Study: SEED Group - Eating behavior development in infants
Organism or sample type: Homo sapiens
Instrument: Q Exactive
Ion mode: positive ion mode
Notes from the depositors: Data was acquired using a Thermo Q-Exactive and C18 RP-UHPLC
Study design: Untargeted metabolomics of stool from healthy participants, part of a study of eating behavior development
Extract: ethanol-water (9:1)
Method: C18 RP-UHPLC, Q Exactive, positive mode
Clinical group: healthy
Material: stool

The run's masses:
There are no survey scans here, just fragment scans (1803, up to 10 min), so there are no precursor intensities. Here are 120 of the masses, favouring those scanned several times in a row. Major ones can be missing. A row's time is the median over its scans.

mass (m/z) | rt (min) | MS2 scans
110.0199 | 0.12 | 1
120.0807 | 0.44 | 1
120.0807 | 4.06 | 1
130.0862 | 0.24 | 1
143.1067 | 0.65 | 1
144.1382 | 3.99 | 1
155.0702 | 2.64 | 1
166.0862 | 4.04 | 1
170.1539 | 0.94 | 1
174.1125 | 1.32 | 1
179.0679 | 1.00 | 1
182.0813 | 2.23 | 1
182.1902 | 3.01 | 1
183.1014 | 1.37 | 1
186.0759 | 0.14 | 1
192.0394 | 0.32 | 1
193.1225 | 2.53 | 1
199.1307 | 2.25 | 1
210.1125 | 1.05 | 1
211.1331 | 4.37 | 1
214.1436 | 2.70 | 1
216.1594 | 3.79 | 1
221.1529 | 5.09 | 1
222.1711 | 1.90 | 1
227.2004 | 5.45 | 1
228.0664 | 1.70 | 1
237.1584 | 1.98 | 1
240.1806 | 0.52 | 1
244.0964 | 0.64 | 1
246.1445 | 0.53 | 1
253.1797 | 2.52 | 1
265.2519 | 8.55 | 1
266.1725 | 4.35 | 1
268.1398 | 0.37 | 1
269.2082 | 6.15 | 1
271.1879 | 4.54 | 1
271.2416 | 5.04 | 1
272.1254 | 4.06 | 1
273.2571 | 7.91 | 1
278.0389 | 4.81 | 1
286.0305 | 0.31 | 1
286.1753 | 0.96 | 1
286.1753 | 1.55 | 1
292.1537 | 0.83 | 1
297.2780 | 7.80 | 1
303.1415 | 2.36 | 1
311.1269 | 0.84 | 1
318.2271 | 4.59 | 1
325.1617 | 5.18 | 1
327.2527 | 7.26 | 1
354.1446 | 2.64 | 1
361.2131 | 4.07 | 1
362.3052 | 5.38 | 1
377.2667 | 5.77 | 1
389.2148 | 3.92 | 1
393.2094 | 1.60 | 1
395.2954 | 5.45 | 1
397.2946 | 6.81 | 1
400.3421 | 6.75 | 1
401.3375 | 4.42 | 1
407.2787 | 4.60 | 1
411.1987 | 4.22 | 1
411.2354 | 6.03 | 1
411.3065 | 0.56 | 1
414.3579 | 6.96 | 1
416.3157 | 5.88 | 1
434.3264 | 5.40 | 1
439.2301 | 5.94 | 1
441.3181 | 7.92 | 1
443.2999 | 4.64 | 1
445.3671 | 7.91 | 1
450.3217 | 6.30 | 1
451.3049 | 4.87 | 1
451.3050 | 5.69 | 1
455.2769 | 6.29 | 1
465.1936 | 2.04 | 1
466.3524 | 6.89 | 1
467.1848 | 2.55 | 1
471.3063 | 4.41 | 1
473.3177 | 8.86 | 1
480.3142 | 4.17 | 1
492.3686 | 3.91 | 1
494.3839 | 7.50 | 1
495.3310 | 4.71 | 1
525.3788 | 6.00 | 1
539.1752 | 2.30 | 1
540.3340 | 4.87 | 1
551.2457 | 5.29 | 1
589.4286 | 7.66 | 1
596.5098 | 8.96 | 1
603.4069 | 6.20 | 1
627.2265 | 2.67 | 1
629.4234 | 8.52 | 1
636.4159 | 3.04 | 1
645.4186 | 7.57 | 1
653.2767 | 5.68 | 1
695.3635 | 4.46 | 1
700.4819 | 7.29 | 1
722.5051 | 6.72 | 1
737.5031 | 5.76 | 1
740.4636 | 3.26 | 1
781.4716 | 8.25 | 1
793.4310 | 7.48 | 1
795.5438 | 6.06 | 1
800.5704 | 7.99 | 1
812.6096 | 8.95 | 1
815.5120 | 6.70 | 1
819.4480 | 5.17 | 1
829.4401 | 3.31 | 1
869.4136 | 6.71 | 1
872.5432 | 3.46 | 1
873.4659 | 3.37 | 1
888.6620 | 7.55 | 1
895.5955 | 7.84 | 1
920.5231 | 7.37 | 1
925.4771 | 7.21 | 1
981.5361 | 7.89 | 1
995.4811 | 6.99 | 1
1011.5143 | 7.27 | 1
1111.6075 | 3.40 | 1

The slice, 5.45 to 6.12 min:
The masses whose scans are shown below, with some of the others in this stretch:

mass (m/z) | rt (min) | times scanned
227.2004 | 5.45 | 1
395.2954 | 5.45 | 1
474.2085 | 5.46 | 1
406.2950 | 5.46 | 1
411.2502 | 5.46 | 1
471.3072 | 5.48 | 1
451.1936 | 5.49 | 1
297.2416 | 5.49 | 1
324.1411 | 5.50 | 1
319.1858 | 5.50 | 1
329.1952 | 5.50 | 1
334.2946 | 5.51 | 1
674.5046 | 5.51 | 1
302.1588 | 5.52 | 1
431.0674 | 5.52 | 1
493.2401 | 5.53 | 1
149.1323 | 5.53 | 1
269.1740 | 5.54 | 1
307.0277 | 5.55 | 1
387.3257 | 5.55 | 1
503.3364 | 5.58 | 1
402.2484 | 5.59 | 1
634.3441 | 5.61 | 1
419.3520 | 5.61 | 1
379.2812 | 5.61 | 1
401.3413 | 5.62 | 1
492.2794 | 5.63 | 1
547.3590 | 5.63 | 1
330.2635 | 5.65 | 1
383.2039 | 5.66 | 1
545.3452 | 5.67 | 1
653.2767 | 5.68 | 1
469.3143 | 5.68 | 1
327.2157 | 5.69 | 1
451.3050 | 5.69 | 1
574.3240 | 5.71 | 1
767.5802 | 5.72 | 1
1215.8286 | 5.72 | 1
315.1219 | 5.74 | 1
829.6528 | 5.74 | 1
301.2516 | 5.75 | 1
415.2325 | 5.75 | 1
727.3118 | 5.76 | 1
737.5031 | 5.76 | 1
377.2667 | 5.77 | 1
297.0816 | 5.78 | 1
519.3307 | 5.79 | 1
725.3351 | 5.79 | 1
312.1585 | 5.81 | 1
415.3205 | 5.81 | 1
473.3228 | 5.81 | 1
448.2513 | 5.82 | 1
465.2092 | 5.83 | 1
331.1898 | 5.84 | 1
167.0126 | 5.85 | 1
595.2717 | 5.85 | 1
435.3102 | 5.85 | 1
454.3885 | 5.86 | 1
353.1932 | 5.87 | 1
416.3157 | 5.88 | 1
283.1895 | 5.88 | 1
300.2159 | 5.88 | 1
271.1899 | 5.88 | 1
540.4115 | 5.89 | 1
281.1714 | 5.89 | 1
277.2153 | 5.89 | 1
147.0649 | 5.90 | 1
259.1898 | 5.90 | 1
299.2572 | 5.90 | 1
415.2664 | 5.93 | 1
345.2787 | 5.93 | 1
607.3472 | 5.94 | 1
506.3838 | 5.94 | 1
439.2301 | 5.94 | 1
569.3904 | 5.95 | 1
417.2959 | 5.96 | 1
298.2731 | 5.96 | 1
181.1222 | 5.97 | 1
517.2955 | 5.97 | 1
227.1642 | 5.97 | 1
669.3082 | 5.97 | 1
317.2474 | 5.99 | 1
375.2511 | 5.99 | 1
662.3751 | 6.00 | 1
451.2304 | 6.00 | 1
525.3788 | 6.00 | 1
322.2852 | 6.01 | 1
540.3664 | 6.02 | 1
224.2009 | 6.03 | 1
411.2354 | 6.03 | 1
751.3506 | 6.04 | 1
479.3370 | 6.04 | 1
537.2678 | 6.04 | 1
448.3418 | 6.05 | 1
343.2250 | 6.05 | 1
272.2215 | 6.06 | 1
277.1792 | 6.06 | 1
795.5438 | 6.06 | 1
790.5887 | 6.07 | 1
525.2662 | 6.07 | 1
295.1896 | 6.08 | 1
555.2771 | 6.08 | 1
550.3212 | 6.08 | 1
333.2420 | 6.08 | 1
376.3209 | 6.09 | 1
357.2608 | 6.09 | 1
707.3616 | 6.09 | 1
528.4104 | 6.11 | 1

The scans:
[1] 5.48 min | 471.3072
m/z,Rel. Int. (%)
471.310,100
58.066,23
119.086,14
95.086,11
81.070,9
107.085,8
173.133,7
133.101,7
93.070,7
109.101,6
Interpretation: Ion formula probably C27H44NaO5+. This ion alone may not settle the call. (p = 0.88).
Peaks: 81.070 = C6H9+; 93.070 = C7H9+; 95.086 = C7H11+; 107.085 = C8H11+; 109.101 = C8H13+; 119.086 = C9H11+; 133.101 = C10H13+; 173.133 = C13H17+; 471.310 = C27H44NaO5+ (precursor)

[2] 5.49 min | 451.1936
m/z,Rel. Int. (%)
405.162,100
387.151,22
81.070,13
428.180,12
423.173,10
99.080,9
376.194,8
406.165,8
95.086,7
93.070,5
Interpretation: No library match. No confident formula. Fragments with one fitting formula: 95.086 C7H11+, 93.070 C7H9+, 81.070 C6H9+.

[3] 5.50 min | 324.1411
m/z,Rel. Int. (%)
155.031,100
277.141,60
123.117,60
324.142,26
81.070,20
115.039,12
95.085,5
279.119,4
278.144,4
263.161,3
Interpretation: C14H23NNaO6+; most likely C14H23NO6 as [M+Na]+. No structure assigned. (p = 0.97). Class: Fatty Acyls.
Peaks: 81.070 = C6H9+; 95.085 = C7H11+; 115.039 = C5H7O3+; 123.117 = C9H15+; 155.031 = C5H8NaO4+; 279.119 = C13H20NaO5+ (loss of CH3NO); 324.142 = C14H23NNaO6+ (precursor)

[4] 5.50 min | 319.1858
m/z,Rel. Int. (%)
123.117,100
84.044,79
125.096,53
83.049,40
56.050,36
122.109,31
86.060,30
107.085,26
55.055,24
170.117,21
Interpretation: Appears at about the same time as scan 3, and together they fit one molecule, C14H23NO6, as [M+Na]+ there and [M+NH4]+ here. So this ion is probably C14H27N2O6+.
Peaks: 55.055 = C4H7+; 56.050 = C3H6N+; 83.049 = C5H7O+; 84.044 = C4H6NO+; 86.060 = C4H8NO+; 107.085 = C8H11+; 123.117 = C9H15+; 125.096 = C8H13O+; 170.117 = C9H16NO2+

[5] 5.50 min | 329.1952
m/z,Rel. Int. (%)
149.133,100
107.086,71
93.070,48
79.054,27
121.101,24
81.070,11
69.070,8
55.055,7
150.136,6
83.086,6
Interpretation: C17H29O6+; most likely C17H28O6 as [M+H]+. No structure assigned. (p = 0.88).
Peaks: 55.055 = C4H7+; 69.070 = C5H9+; 79.054 = C6H7+; 81.070 = C6H9+; 83.086 = C6H11+; 93.070 = C7H9+; 107.086 = C8H11+; 149.133 = C11H17+

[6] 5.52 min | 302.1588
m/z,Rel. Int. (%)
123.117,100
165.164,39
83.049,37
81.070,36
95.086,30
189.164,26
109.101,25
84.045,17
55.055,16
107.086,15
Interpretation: Comes out with scan 3, and together they fit one molecule, C14H23NO6, as [M+Na]+ there and [M+H]+ here. So this ion is probably C14H24NO6+.
Peaks: 55.055 = C4H7+; 81.070 = C6H9+; 83.049 = C5H7O+; 84.045 = C4H6NO+; 95.086 = C7H11+; 107.086 = C8H11+; 109.101 = C8H13+; 123.117 = C9H15+; 165.164 = C12H21+

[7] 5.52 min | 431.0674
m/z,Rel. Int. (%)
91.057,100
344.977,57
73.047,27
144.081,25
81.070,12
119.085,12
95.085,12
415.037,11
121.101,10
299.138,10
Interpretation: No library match. No confident formula. Fragments with one fitting formula: 144.081 C10H10N+, 119.085 C9H11+, 95.085 C7H11+, 81.070 C6H9+.

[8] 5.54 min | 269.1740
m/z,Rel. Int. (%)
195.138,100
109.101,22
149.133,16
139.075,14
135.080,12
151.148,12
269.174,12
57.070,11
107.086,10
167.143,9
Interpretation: C15H25O4+; most likely C15H24O4 as [M+H]+. No structure assigned. (p = 0.91).
Peaks: 57.070 = C4H9+; 107.086 = C8H11+; 109.101 = C8H13+; 135.080 = C9H11O+; 139.075 = C8H11O2+; 149.133 = C11H17+; 151.148 = C11H19+; 167.143 = C11H19O+; 195.138 = C12H19O2+ (loss of C3H6O2); 269.174 = C15H25O4+ (precursor)

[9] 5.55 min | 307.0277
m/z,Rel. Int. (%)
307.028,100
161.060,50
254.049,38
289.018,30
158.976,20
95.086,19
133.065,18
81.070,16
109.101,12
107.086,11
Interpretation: Ion formula probably C16H13Cl2O2+. (p = 0.55).
Peaks: 81.070 = C6H9+; 107.086 = C8H11+; 133.065 = C9H9O+; 158.976 = C7H5Cl2+; 161.060 = C10H9O2+; 254.049 = C16H11ClO+•; 289.018 = C16H11Cl2O+ (loss of H2O); 307.028 = C16H13Cl2O2+ (precursor)

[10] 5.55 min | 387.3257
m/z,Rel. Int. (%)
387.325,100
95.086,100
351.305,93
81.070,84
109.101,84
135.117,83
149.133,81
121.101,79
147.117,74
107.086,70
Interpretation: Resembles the [M+H-H2O]+ spectrum of 24(S)-hydroxycholesterol (CC(C)C(O)CCC(C)C1CCC2C3CC=C4CC(O)CCC4(C)C3CCC12C, m/z 385.3465); the precursor differs by +O -CH2. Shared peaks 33, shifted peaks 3. Ion formula C26H43O2+. The formula is firmer than the structure.
Peaks: 81.070 = C6H9+; 95.086 = C7H11+; 107.086 = C8H11+; 109.101 = C8H13+; 135.117 = C10H15+; 147.117 = C11H15+; 149.133 = C11H17+; 387.325 = C26H43O2+ (precursor)

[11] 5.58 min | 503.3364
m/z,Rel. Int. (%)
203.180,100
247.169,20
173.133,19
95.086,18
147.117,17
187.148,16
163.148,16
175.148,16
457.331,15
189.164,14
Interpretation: [M+H]+ of C30H46O6, probably Medicagenic acid, CC1(C)CCC2(C(=O)O)CCC3(C)C(=CCC4C5(C)CC(O)C(O)C(C)(C(=O)O)C5CCC43C)C2C1. (p = 0.71).
Peaks: 95.086 = C7H11+; 147.117 = C11H15+; 163.148 = C12H19+; 173.133 = C13H17+; 175.148 = C13H19+; 187.148 = C14H19+; 189.164 = C14H21+; 203.180 = C15H23+; 247.169 = C16H23O2+; 457.331 = C29H45O4+ (loss of CH2O2)
Chance of each structure for C30H46O6 [M+H]+: Medicagenic acid, CC1(C)CCC2(C(=O)O)CCC3(C)C(=CCC4C5(C)CC(O)C(O)C(C)(C(=O)O)C5CCC43C)C2C1 71%; other 29%

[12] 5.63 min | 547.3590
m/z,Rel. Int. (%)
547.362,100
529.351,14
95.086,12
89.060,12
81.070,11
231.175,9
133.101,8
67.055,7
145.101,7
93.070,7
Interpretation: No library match. Formula candidates: C27H51N2O9+ 0.68. If right, neutral C27H50N2O9, [M+H]+. If C27H51N2O9+: fragment formulas: 529.351 C27H49N2O8+, 231.175 C16H23O+, 145.101 C11H13+, 133.101 C10H13+, 95.086 C7H11+, 93.070 C7H9+, 89.060 C4H9O2+, 81.070 C6H9+, 67.055 C5H7+.

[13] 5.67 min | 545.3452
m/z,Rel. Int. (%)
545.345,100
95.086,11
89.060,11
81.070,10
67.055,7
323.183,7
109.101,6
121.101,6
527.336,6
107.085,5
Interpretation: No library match. Formula candidates: C27H49N2O9+ 0.12. Neutral losses: H2O to 527.336. Fragments with one fitting formula: 109.101 C8H13+, 107.085 C8H11+, 95.086 C7H11+, 89.060 C4H9O2+, 81.070 C6H9+, 67.055 C5H7+. Often a marker: 89.060 (polyethylene glycol unit); isomers are possible.

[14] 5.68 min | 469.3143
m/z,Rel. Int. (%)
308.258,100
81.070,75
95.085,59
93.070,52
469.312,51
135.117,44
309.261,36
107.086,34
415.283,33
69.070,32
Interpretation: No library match. No confident formula. Neutral losses: 3 H2O to 415.283. Fragments with one fitting formula: 135.117 C10H15+, 107.086 C8H11+, 95.085 C7H11+, 93.070 C7H9+, 81.070 C6H9+, 69.070 C5H9+.

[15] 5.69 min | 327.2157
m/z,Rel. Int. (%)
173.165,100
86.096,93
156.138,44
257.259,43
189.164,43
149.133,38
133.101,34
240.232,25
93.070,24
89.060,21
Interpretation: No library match. No confident formula. Fragments with one fitting formula: 149.133 C11H17+, 133.101 C10H13+, 93.070 C7H9+, 89.060 C4H9O2+, 86.096 C5H12N+. Often a marker: 89.060 (polyethylene glycol unit), 86.096 (leucine or isoleucine immonium); isomers are possible.

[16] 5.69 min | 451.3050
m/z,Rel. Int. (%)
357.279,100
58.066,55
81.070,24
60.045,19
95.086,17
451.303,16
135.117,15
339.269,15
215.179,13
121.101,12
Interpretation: Ion formula probably C26H43O6+. (p = 0.53).
Peaks: 81.070 = C6H9+; 95.086 = C7H11+; 135.117 = C10H15+; 215.179 = C16H23+; 339.269 = C24H35O+; 357.279 = C24H37O2+ (loss of C2H6O4); 451.303 = C26H43O6+ (precursor)

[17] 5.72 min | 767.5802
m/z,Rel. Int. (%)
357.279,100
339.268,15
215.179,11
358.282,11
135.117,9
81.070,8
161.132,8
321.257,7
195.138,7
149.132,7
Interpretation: [M+H]+ of C48H78O7; a weak lead is CC(CCC(=O)OC1CCC2(C)C(CCC3C2CC(O)C2(C)C(C(C)CCC(=O)O)CCC32)C1)C1CCC2C3CCC4CC(O)CCC4(C)C3CC(O)C12C or something close to it. (p = 0.51).
Peaks: 81.070 = C6H9+; 135.117 = C10H15+; 149.132 = C11H17+; 161.132 = C12H17+; 195.138 = C12H19O2+; 215.179 = C16H23+; 321.257 = C24H33+; 339.268 = C24H35O+; 357.279 = C24H37O2+

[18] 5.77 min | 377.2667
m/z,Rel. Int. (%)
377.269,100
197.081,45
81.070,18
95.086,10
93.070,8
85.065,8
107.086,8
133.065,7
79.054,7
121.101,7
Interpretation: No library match. Formula candidates: C23H37O4+ 0.28. Fragments with one fitting formula: 107.086 C8H11+, 95.086 C7H11+, 93.070 C7H9+, 81.070 C6H9+, 79.054 C6H7+.

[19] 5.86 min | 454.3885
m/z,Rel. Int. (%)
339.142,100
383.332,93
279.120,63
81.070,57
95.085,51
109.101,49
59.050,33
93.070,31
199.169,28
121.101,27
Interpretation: Ion formula probably C27H52NO4+. A better scan would help confirm this. (p = 0.85).
Peaks: 59.050 = C3H7O+; 81.070 = C6H9+; 93.070 = C7H9+; 95.085 = C7H11+; 109.101 = C8H13+; 199.169 = C12H23O2+; 383.332 = C27H43O+

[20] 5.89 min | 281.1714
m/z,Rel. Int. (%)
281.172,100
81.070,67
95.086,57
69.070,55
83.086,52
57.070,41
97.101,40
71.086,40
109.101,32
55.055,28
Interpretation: Ion formula probably C14H26NaO4+. (p = 0.76).
Peaks: 55.055 = C4H7+; 57.070 = C4H9+; 69.070 = C5H9+; 71.086 = C5H11+; 81.070 = C6H9+; 83.086 = C6H11+; 95.086 = C7H11+; 97.101 = C7H13+; 109.101 = C8H13+; 281.172 = C14H26NaO4+ (precursor)

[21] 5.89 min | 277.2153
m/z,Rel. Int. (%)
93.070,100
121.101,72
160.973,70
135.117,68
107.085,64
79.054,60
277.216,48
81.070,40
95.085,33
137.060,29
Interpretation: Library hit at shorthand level: FA 18:3;O | C18H30O3 | [M+H-H2O]+.
Peaks: 79.054 = C6H7+; 81.070 = C6H9+; 93.070 = C7H9+; 95.085 = C7H11+; 107.085 = C8H11+; 135.117 = C10H15+; 277.216 = C18H29O2+ (precursor)

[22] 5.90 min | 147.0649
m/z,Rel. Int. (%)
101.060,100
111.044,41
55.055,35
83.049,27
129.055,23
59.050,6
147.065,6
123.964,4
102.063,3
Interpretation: Putatively adipic acid (C6H10O4, [M+H]+): C(CCCC(=O)O)C(=O)O.
Peaks: 55.055 = C4H7+ (loss of C2H4O4); 59.050 = C3H7O+ (loss of C3H4O3); 83.049 = C5H7O+ (loss of CH2O2 + H2O); 101.060 = C5H9O2+ (loss of CH2O2); 111.044 = C6H7O2+ (loss of 2 H2O); 129.055 = C6H9O3+ (loss of H2O); 147.065 = C6H11O4+ (precursor)

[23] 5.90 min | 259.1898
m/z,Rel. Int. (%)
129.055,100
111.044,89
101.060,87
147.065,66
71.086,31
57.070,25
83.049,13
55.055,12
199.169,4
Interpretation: [M+H]+ of C14H26O4; probably Mono(2-ethylhexyl) adipate, CCCCC(CC)COC(=O)CCCCC(=O)O or a near isomer. (p = 0.83).
Peaks: 55.055 = C4H7+; 57.070 = C4H9+; 71.086 = C5H11+; 83.049 = C5H7O+; 101.060 = C5H9O2+; 111.044 = C6H7O2+; 129.055 = C6H9O3+; 147.065 = C6H11O4+
Chance of each structure for C14H26O4 [M+H]+: Mono(2-ethylhexyl) adipate, CCCCC(CC)COC(=O)CCCCC(=O)O 40%; Diisobutyl adipate, CC(C)COC(=O)CCCCC(=O)OCC(C)C 4%; other 56%

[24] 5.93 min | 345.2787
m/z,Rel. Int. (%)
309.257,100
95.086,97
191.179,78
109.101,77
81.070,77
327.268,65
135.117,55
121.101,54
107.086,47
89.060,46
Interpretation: Composition C23H37O2+; not identified further. (p = 0.94).
Peaks: 81.070 = C6H9+; 95.086 = C7H11+; 107.086 = C8H11+; 109.101 = C8H13+; 135.117 = C10H15+; 191.179 = C14H23+; 309.257 = C23H33+ (loss of 2 H2O); 327.268 = C23H35O+ (loss of H2O)
Chance of each structure: Becocalcidiol, C=C1C(O)CC(=CC=C2CCCC3(C)C2CCC3C(C)CC)CC1O as [M+H]+ 5%; CC(CCC(=O)O)C1CCC2C1CCC1C2CCC2CC(O)CCC21C as [M+H-H2O]+ 5%; Cardanolide, CC12CCCCC1CCC1C2CCC2(C)C(C3COC(=O)C3)CCC12 as [M+H]+ 3%; CC(CC=O)C1CCC2C3CCC4CC(O)CCC4(C)C3CC(O)C12C as [M+H-H2O]+ (in silico) 3%; other 84%

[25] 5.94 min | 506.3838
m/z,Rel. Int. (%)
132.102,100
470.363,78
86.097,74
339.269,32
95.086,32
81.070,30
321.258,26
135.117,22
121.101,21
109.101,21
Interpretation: [M+H]+ of C30H51NO5; a weak lead is leucinodeoxycholic acid, CC(C)CC(NC(=O)CCC(C)C1CCC2C3CCC4CC(O)CCC4(C)C3CC(O)C12C)C(=O)O or something close to it. (p = 0.69).
Peaks: 81.070 = C6H9+; 86.097 = C5H12N+; 95.086 = C7H11+; 109.101 = C8H13+; 132.102 = C6H14NO2+; 135.117 = C10H15+; 470.363 = C30H48NO3+ (loss of 2 H2O)

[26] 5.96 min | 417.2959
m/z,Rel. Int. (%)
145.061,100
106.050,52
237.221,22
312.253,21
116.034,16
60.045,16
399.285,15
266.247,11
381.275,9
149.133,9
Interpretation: C21H41N2O6+; most likely C21H40N2O6 as [M+H]+. No structure assigned. (p = 0.99).
Peaks: 60.045 = C2H6NO+; 106.050 = C3H8NO3+; 116.034 = C4H6NO3+; 145.061 = C5H9N2O3+; 149.133 = C11H17+; 237.221 = C16H29O+; 266.247 = C17H32NO+; 312.253 = C18H34NO3+; 381.275 = C21H37N2O4+ (loss of 2 H2O); 399.285 = C21H39N2O5+ (loss of H2O)
Chance of each structure for C21H40N2O6 [M+H]+: CCCCCCCCCCCCCC(O)CC(=O)NCC(=O)NC(CO)C(=O)O (in silico) 15%; CC(C)CCCCCCCCCCC(O)CC(=O)NCC(=O)NC(CO)C(=O)O (in silico) 6%; other 79%

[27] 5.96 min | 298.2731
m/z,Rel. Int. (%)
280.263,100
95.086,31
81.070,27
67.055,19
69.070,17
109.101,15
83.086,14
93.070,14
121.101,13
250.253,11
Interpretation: Level 3: related to SPB 17:1;O2, with +C (+12.0000 Da). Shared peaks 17, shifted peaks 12. So [M+H]+ of C18H35NO2. Treat the relationship as a lead only.
Peaks: 67.055 = C5H7+; 69.070 = C5H9+; 81.070 = C6H9+; 83.086 = C6H11+; 93.070 = C7H9+; 95.086 = C7H11+; 109.101 = C8H13+; 250.253 = C17H32N+ (loss of CH4O2); 280.263 = C18H34NO+ (loss of H2O)

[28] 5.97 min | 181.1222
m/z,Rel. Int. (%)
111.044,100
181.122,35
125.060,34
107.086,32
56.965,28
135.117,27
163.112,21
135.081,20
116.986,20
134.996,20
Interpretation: Composition C11H17O2+; not identified further. (p = 1.00).
Peaks: 107.086 = C8H11+ (loss of C3H6O2); 111.044 = C6H7O2+ (loss of C5H10); 125.060 = C7H9O2+ (loss of C4H8); 135.081 = C9H11O+ (loss of C2H6O); 135.117 = C10H15+ (loss of CH2O2); 163.112 = C11H15O+ (loss of H2O); 181.122 = C11H17O2+ (precursor)

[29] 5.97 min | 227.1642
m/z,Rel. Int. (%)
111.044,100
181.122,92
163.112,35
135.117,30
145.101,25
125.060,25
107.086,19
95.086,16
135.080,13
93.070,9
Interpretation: Composition C13H23O3+; not identified further. (p = 0.99).
Peaks: 93.070 = C7H9+; 95.086 = C7H11+; 107.086 = C8H11+; 111.044 = C6H7O2+; 125.060 = C7H9O2+; 135.117 = C10H15+ (loss of C3H8O3); 145.101 = C11H13+; 163.112 = C11H15O+; 181.122 = C11H17O2+ (loss of C2H6O)

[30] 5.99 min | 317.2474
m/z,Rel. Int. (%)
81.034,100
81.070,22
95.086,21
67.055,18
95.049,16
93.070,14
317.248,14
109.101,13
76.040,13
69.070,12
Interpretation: Composition C21H33O2+; not identified further. (p = 0.96).
Peaks: 67.055 = C5H7+; 69.070 = C5H9+; 81.034 = C5H5O+; 81.070 = C6H9+; 93.070 = C7H9+; 95.049 = C6H7O+; 95.086 = C7H11+; 109.101 = C8H13+; 317.248 = C21H33O2+ (precursor)

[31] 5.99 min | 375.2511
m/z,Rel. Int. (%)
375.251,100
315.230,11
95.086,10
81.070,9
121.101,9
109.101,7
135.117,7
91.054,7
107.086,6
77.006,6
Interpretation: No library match. No confident formula. Neutral losses: C2H4O2 to 315.230. Fragments with one fitting formula: 135.117 C10H15+, 109.101 C8H13+, 107.086 C8H11+, 95.086 C7H11+, 91.054 C7H7+, 81.070 C6H9+. Often a marker: 91.054 (benzyl or tropylium); isomers are possible.

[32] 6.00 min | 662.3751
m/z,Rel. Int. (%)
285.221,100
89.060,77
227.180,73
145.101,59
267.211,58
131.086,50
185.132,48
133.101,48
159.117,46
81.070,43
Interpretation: C32H56NO13+; most likely C32H52O13 as [M+NH4]+. No structure assigned. (p = 0.91).
Peaks: 81.070 = C6H9+; 89.060 = C4H9O2+; 131.086 = C10H11+; 133.101 = C10H13+; 145.101 = C11H13+; 159.117 = C12H15+; 185.132 = C14H17+; 227.180 = C17H23+; 267.211 = C20H27+; 285.221 = C20H29O+

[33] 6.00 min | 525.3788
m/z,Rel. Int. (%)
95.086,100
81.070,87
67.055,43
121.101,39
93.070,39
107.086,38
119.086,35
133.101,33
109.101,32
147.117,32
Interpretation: Ion formula probably C30H53O7+. (p = 0.74).
Peaks: 67.055 = C5H7+; 81.070 = C6H9+; 93.070 = C7H9+; 95.086 = C7H11+; 107.086 = C8H11+; 109.101 = C8H13+; 119.086 = C9H11+; 133.101 = C10H13+; 147.117 = C11H15+
Chance of each structure for C30H52O7 [M+H]+: Cubensic acid, CCC(C)CC(C=C(C)C(O)C(C)C=CC(O)C(C)C=CC(O)C(C)C=C(C)C(O)C(C)C(=O)O)CO 10%; other 90%

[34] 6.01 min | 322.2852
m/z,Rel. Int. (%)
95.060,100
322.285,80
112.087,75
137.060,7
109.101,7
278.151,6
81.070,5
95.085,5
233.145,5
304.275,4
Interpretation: C19H36N3O+; most likely C19H35N3O as [M+H]+. No structure assigned. (p = 0.95). Class: Fatty Acyls.
Peaks: 81.070 = C6H9+; 95.060 = C5H7N2+; 95.085 = C7H11+; 109.101 = C8H13+; 112.087 = C5H10N3+; 322.285 = C19H36N3O+ (precursor)
Chance of each structure for C19H35N3O [M+H]+: histamine-C14:0, CCCCCCCCCCCCCC(=O)NCCc1ncc[nH]1 17%; other 83%

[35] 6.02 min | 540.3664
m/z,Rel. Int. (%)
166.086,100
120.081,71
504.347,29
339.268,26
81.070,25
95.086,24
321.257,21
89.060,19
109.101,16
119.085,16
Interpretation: [M+H]+ of C33H49NO5. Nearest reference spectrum Phe-DCA, CC(CCC(=O)NC(Cc1ccccc1)C(=O)O)C1CCC2C3CCC4CC(O)CCC4(C)C3CC(O)C12C; the fit is partial, so an isomer is as likely. The spectrum does not separate it from Phenylalanine conjugated chenodeoxycholic acid (CC(CCC(=O)NC(Cc1ccccc1)C(=O)O)C1CCC2C3C(O)CC4CC(O)CCC4(C)C3CCC12C).
Peaks: 81.070 = C6H9+; 95.086 = C7H11+; 109.101 = C8H13+; 119.085 = C9H11+; 120.081 = C8H10N+; 166.086 = C9H12NO2+; 321.257 = C24H33+; 339.268 = C24H35O+; 504.347 = C33H46NO3+ (loss of 2 H2O)

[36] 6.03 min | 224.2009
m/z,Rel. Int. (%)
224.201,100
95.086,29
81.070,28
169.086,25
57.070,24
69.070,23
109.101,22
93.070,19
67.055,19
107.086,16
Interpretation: Tentatively the lipid FA 10:2 amide of isobutylamine (C14H25NO, [M+H]+). (p = 0.52).
Peaks: 57.070 = C4H9+; 67.055 = C5H7+; 69.070 = C5H9+; 81.070 = C6H9+; 93.070 = C7H9+; 95.086 = C7H11+; 107.086 = C8H11+; 109.101 = C8H13+; 224.201 = C14H26NO+ (precursor)

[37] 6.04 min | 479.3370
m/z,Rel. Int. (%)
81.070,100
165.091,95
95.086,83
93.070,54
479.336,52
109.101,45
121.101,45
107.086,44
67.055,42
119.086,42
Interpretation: C28H47O6+; most likely C28H46O6 as [M+H]+. No structure assigned. (p = 0.79).
Peaks: 67.055 = C5H7+; 81.070 = C6H9+; 93.070 = C7H9+; 95.086 = C7H11+; 107.086 = C8H11+; 109.101 = C8H13+; 119.086 = C9H11+; 165.091 = C10H13O2+; 479.336 = C28H47O6+ (precursor)

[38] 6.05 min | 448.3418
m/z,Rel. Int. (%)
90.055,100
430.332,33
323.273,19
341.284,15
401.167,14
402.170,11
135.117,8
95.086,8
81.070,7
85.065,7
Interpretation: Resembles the [M+H]+ spectrum of Lithocholyl Ethanolamine (CC(CCC(=O)NCCO)C1CCC2C3CCC4CC(O)CCC4(C)C3CCC12C, m/z 420.3472); the precursor differs by +CO. (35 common, 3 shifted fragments) Likely C27H45NO4, observed as [M+H]+. The link is tentative.
Peaks: 81.070 = C6H9+; 85.065 = C5H9O+; 90.055 = C3H8NO2+; 95.086 = C7H11+; 135.117 = C10H15+; 323.273 = C24H35+; 341.284 = C24H37O+; 430.332 = C27H44NO3+ (loss of H2O)

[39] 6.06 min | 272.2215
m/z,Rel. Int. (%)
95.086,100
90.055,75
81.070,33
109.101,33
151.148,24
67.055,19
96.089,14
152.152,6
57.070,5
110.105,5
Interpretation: C15H30NO3+; most likely C15H29NO3 as [M+H]+. No structure assigned. (p = 0.98).
Peaks: 57.070 = C4H9+; 67.055 = C5H7+; 81.070 = C6H9+; 90.055 = C3H8NO2+; 95.086 = C7H11+; 109.101 = C8H13+; 151.148 = C11H19+

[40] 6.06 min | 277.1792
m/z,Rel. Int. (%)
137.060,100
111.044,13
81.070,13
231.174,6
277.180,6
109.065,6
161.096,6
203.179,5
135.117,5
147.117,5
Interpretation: Composition C17H25O3+; not identified further. (p = 1.00).
Peaks: 81.070 = C6H9+; 109.065 = C7H9O+; 111.044 = C6H7O2+; 135.117 = C10H15+; 137.060 = C8H9O2+; 147.117 = C11H15+; 161.096 = C11H13O+; 203.179 = C15H23+ (loss of C2H2O3); 231.174 = C16H23O+ (loss of CH2O2); 277.180 = C17H25O3+ (precursor)

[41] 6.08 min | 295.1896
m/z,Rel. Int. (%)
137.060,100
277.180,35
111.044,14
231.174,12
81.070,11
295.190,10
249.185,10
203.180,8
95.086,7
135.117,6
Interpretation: C17H27O4+; most likely C17H26O4 as [M+H]+. No structure assigned. (p = 0.84).
Peaks: 81.070 = C6H9+; 95.086 = C7H11+; 111.044 = C6H7O2+; 135.117 = C10H15+; 137.060 = C8H9O2+; 203.180 = C15H23+ (loss of C2H4O4); 231.174 = C16H23O+ (loss of CH2O2 + H2O); 249.185 = C16H25O2+ (loss of CH2O2); 277.180 = C17H25O3+ (loss of H2O); 295.190 = C17H27O4+ (precursor)

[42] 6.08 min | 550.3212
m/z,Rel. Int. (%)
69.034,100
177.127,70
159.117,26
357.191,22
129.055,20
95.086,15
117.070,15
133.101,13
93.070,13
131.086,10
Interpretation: C26H48NO11+; most likely C26H44O11 as [M+NH4]+. No structure assigned. (p = 0.94).
Peaks: 69.034 = C4H5O+; 93.070 = C7H9+; 95.086 = C7H11+; 117.070 = C9H9+; 129.055 = C6H9O3+; 131.086 = C10H11+; 133.101 = C10H13+; 159.117 = C12H15+; 177.127 = C12H17O+; 357.191 = C18H29O7+

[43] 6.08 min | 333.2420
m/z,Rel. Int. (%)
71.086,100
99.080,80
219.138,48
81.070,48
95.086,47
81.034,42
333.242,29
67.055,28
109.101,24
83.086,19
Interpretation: Composition C21H33O3+; not identified further. (p = 0.98).
Peaks: 67.055 = C5H7+; 71.086 = C5H11+; 81.034 = C5H5O+; 81.070 = C6H9+; 83.086 = C6H11+; 95.086 = C7H11+; 99.080 = C6H11O+; 109.101 = C8H13+; 219.138 = C14H19O2+; 333.242 = C21H33O3+ (precursor)

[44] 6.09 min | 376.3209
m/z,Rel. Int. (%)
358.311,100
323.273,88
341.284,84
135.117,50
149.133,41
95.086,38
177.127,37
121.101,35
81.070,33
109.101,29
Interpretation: [M+H]+ of C24H41NO2; a weak lead is CC(CCC(N)=O)C1CCC2C3CCC4CC(O)CCC4(C)C3CCC12C or something close to it. (p = 0.52).
Peaks: 81.070 = C6H9+; 95.086 = C7H11+; 109.101 = C8H13+; 135.117 = C10H15+; 149.133 = C11H17+; 177.127 = C12H17O+; 323.273 = C24H35+ (loss of 2 H2O + NH3); 341.284 = C24H37O+ (loss of H2O + NH3); 358.311 = C24H40NO+ (loss of H2O)
Chance of each structure for C24H41NO2 [M+H]+: CC(CCC(N)=O)C1CCC2C3CCC4CC(O)CCC4(C)C3CCC12C 36%; CC(CCC(N)=O)C1CCC2C3C(O)CC4CCCCC4(C)C3CCC12C 13%; other 51%

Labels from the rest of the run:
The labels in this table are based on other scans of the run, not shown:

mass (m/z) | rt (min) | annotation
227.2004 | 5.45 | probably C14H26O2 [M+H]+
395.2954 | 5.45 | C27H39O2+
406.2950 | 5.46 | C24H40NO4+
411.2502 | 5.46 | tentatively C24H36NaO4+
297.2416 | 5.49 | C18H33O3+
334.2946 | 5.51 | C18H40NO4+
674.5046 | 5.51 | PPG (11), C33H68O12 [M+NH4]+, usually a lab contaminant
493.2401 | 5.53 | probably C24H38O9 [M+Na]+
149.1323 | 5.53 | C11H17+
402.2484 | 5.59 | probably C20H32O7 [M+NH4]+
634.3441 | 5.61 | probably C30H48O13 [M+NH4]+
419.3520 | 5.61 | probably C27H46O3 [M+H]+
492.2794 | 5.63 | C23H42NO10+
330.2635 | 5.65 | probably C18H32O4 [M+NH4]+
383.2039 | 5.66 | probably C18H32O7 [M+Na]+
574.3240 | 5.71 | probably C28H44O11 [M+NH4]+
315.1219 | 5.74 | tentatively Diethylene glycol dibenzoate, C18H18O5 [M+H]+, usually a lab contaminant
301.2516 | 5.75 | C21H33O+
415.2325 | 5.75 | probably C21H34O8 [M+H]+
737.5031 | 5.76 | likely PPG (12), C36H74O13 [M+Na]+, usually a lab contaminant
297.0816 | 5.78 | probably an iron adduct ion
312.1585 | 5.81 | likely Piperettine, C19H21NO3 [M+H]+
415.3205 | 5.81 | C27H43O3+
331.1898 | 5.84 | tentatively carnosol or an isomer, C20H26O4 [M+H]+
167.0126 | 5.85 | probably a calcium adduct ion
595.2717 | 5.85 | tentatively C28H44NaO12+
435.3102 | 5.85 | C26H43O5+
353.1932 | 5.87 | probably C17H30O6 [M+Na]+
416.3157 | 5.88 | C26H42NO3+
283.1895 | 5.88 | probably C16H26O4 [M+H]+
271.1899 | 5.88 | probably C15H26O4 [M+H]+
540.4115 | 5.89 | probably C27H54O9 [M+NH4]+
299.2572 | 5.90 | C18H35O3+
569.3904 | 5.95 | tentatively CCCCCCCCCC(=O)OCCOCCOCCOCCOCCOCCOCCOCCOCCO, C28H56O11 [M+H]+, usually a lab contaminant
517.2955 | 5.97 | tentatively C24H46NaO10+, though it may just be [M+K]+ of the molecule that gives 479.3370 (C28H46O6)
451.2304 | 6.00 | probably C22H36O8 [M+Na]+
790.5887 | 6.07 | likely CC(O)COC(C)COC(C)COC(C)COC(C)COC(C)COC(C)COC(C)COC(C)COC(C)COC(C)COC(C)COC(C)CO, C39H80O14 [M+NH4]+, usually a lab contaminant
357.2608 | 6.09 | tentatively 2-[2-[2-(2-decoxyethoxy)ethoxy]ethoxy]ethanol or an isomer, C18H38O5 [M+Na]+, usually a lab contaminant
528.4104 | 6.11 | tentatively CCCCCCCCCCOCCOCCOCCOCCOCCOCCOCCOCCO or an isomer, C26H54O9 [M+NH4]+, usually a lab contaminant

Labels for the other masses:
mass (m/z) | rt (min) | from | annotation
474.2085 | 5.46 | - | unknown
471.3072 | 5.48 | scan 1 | tentatively C27H44NaO5+
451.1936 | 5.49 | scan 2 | unknown
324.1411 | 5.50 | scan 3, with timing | probably [M+Na]+ of the molecule that gives 319.1858 (C14H23NO6)
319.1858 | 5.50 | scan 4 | probably C14H23NO6 [M+NH4]+
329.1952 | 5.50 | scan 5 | probably C17H28O6 [M+H]+
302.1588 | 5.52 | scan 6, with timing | probably [M+H]+ of the molecule that gives 319.1858 (C14H23NO6)
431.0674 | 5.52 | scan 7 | unknown
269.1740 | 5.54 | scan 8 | probably C15H24O4 [M+H]+
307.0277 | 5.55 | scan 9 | tentatively C16H13Cl2O2+
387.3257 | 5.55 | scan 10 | C26H43O2+
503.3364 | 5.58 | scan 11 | likely Medicagenic acid, C30H46O6 [M+H]+
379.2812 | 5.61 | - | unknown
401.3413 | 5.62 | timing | probably [M+H-H2O]+ of the molecule that gives 419.3520 (C27H46O3)
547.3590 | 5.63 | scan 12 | unknown
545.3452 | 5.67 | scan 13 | unknown
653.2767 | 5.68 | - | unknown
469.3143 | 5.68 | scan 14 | unknown
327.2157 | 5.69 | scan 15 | unknown
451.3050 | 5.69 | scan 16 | tentatively C26H43O6+
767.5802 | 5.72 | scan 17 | tentatively CC(CCC(=O)OC1CCC2(C)C(CCC3C2CC(O)C2(C)C(C(C)CCC(=O)O)CCC32)C1)C1CCC2C3CCC4CC(O)CCC4(C)C3CC(O)C12C or an isomer, C48H78O7 [M+H]+
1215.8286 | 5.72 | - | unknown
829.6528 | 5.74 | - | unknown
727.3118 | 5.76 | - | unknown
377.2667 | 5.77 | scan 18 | unknown
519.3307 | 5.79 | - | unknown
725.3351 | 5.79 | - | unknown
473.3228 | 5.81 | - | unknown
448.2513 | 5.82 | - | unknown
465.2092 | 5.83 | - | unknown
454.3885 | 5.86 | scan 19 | tentatively C27H52NO4+
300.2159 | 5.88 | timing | probably [M+NH4]+ of the molecule that gives 283.1895 (C16H26O4)
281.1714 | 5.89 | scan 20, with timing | probably [M+Na]+ of the molecule that gives 259.1898 (likely Mono(2-ethylhexyl) adipate or an isomer), usually a lab contaminant
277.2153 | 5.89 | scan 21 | putatively FA 18:3;O, C18H30O3 [M+H-H2O]+
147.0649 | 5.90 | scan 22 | putatively adipic acid, C6H10O4 [M+H]+
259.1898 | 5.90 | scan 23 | likely Mono(2-ethylhexyl) adipate or an isomer, C14H26O4 [M+H]+, usually a lab contaminant
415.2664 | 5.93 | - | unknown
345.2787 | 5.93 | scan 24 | C23H37O2+
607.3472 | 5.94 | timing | probably [M+K]+ of the molecule that gives 569.3904 (tentatively CCCCCCCCCC(=O)OCCOCCOCCOCCOCCOCCOCCOCCOCCO), usually a lab contaminant
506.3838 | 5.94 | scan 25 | tentatively leucinodeoxycholic acid or an isomer, C30H51NO5 [M+H]+
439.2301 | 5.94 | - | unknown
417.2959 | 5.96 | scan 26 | probably C21H40N2O6 [M+H]+
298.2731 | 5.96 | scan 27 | probably C18H35NO2 [M+H]+
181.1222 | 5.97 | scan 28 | C11H17O2+
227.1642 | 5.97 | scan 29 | C13H23O3+
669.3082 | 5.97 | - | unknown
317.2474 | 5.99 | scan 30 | C21H33O2+
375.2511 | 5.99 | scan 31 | unknown
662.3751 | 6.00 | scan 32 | probably C32H52O13 [M+NH4]+
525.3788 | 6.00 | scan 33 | tentatively C30H53O7+
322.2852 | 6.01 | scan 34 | probably C19H35N3O [M+H]+
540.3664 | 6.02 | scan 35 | tentatively Phe-DCA or an isomer, C33H49NO5 [M+H]+
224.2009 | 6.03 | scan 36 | tentatively FA 10:2 amide of isobutylamine, C14H25NO [M+H]+
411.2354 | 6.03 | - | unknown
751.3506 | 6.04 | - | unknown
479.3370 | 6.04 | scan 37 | probably C28H46O6 [M+H]+
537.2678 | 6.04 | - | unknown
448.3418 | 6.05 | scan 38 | probably C27H45NO4 [M+H]+
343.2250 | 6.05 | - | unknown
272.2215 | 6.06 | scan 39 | probably C15H29NO3 [M+H]+
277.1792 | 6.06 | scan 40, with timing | probably [M+H-H2O]+ of the molecule that gives 295.1896 (C17H26O4)
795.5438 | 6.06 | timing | probably [M+Na]+ of the molecule that gives 790.5887 (C39H80O14), usually a lab contaminant
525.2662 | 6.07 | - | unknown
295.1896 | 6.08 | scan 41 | probably C17H26O4 [M+H]+
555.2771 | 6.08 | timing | probably [M+Na]+ of the molecule that gives 550.3212 (C26H44O11)
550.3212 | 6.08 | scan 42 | probably C26H44O11 [M+NH4]+
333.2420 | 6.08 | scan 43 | C21H33O3+
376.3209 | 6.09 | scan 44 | tentatively CC(CCC(N)=O)C1CCC2C3CCC4CC(O)CCC4(C)C3CCC12C or an isomer, C24H41NO2 [M+H]+
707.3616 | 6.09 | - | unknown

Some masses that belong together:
- At 5.50 min, 3 masses probably come from one molecule, C14H23NO6: 319.1858 [M+NH4]+, 302.1588 [M+H]+ and 324.1411 [M+Na]+.
- At 5.61 min, 2 masses probably come from one molecule, C27H46O3: 419.3520 [M+H]+ and 401.3413 [M+H-H2O]+.
- At 5.88 min, 2 masses probably come from one molecule, C16H26O4: 283.1895 [M+H]+ and 300.2159 [M+NH4]+.
- At 5.90 min, 2 masses probably come from one molecule, likely Mono(2-ethylhexyl) adipate or an isomer (C14H26O4), usually a lab contaminant: 259.1898 [M+H]+ and 281.1714 [M+Na]+.
- At 5.95 min, 2 masses probably come from one molecule, tentatively CCCCCCCCCC(=O)OCCOCCOCCOCCOCCOCCOCCOCCOCCO (C28H56O11), usually a lab contaminant: 569.3904 [M+H]+ and 607.3472 [M+K]+.
- At 6.07 min, 2 masses probably come from one molecule, likely CC(O)COC(C)COC(C)COC(C)COC(C)COC(C)COC(C)COC(C)COC(C)COC(C)COC(C)COC(C)COC(C)CO (C39H80O14), usually a lab contaminant: 790.5887 [M+NH4]+ and 795.5438 [M+Na]+.
- At 6.08 min, 2 masses probably come from one molecule, C17H26O4: 295.1896 [M+H]+ and 277.1792 [M+H-H2O]+.
- At 6.08 min, 2 masses probably come from one molecule, C26H44O11: 550.3212 [M+NH4]+ and 555.2771 [M+Na]+.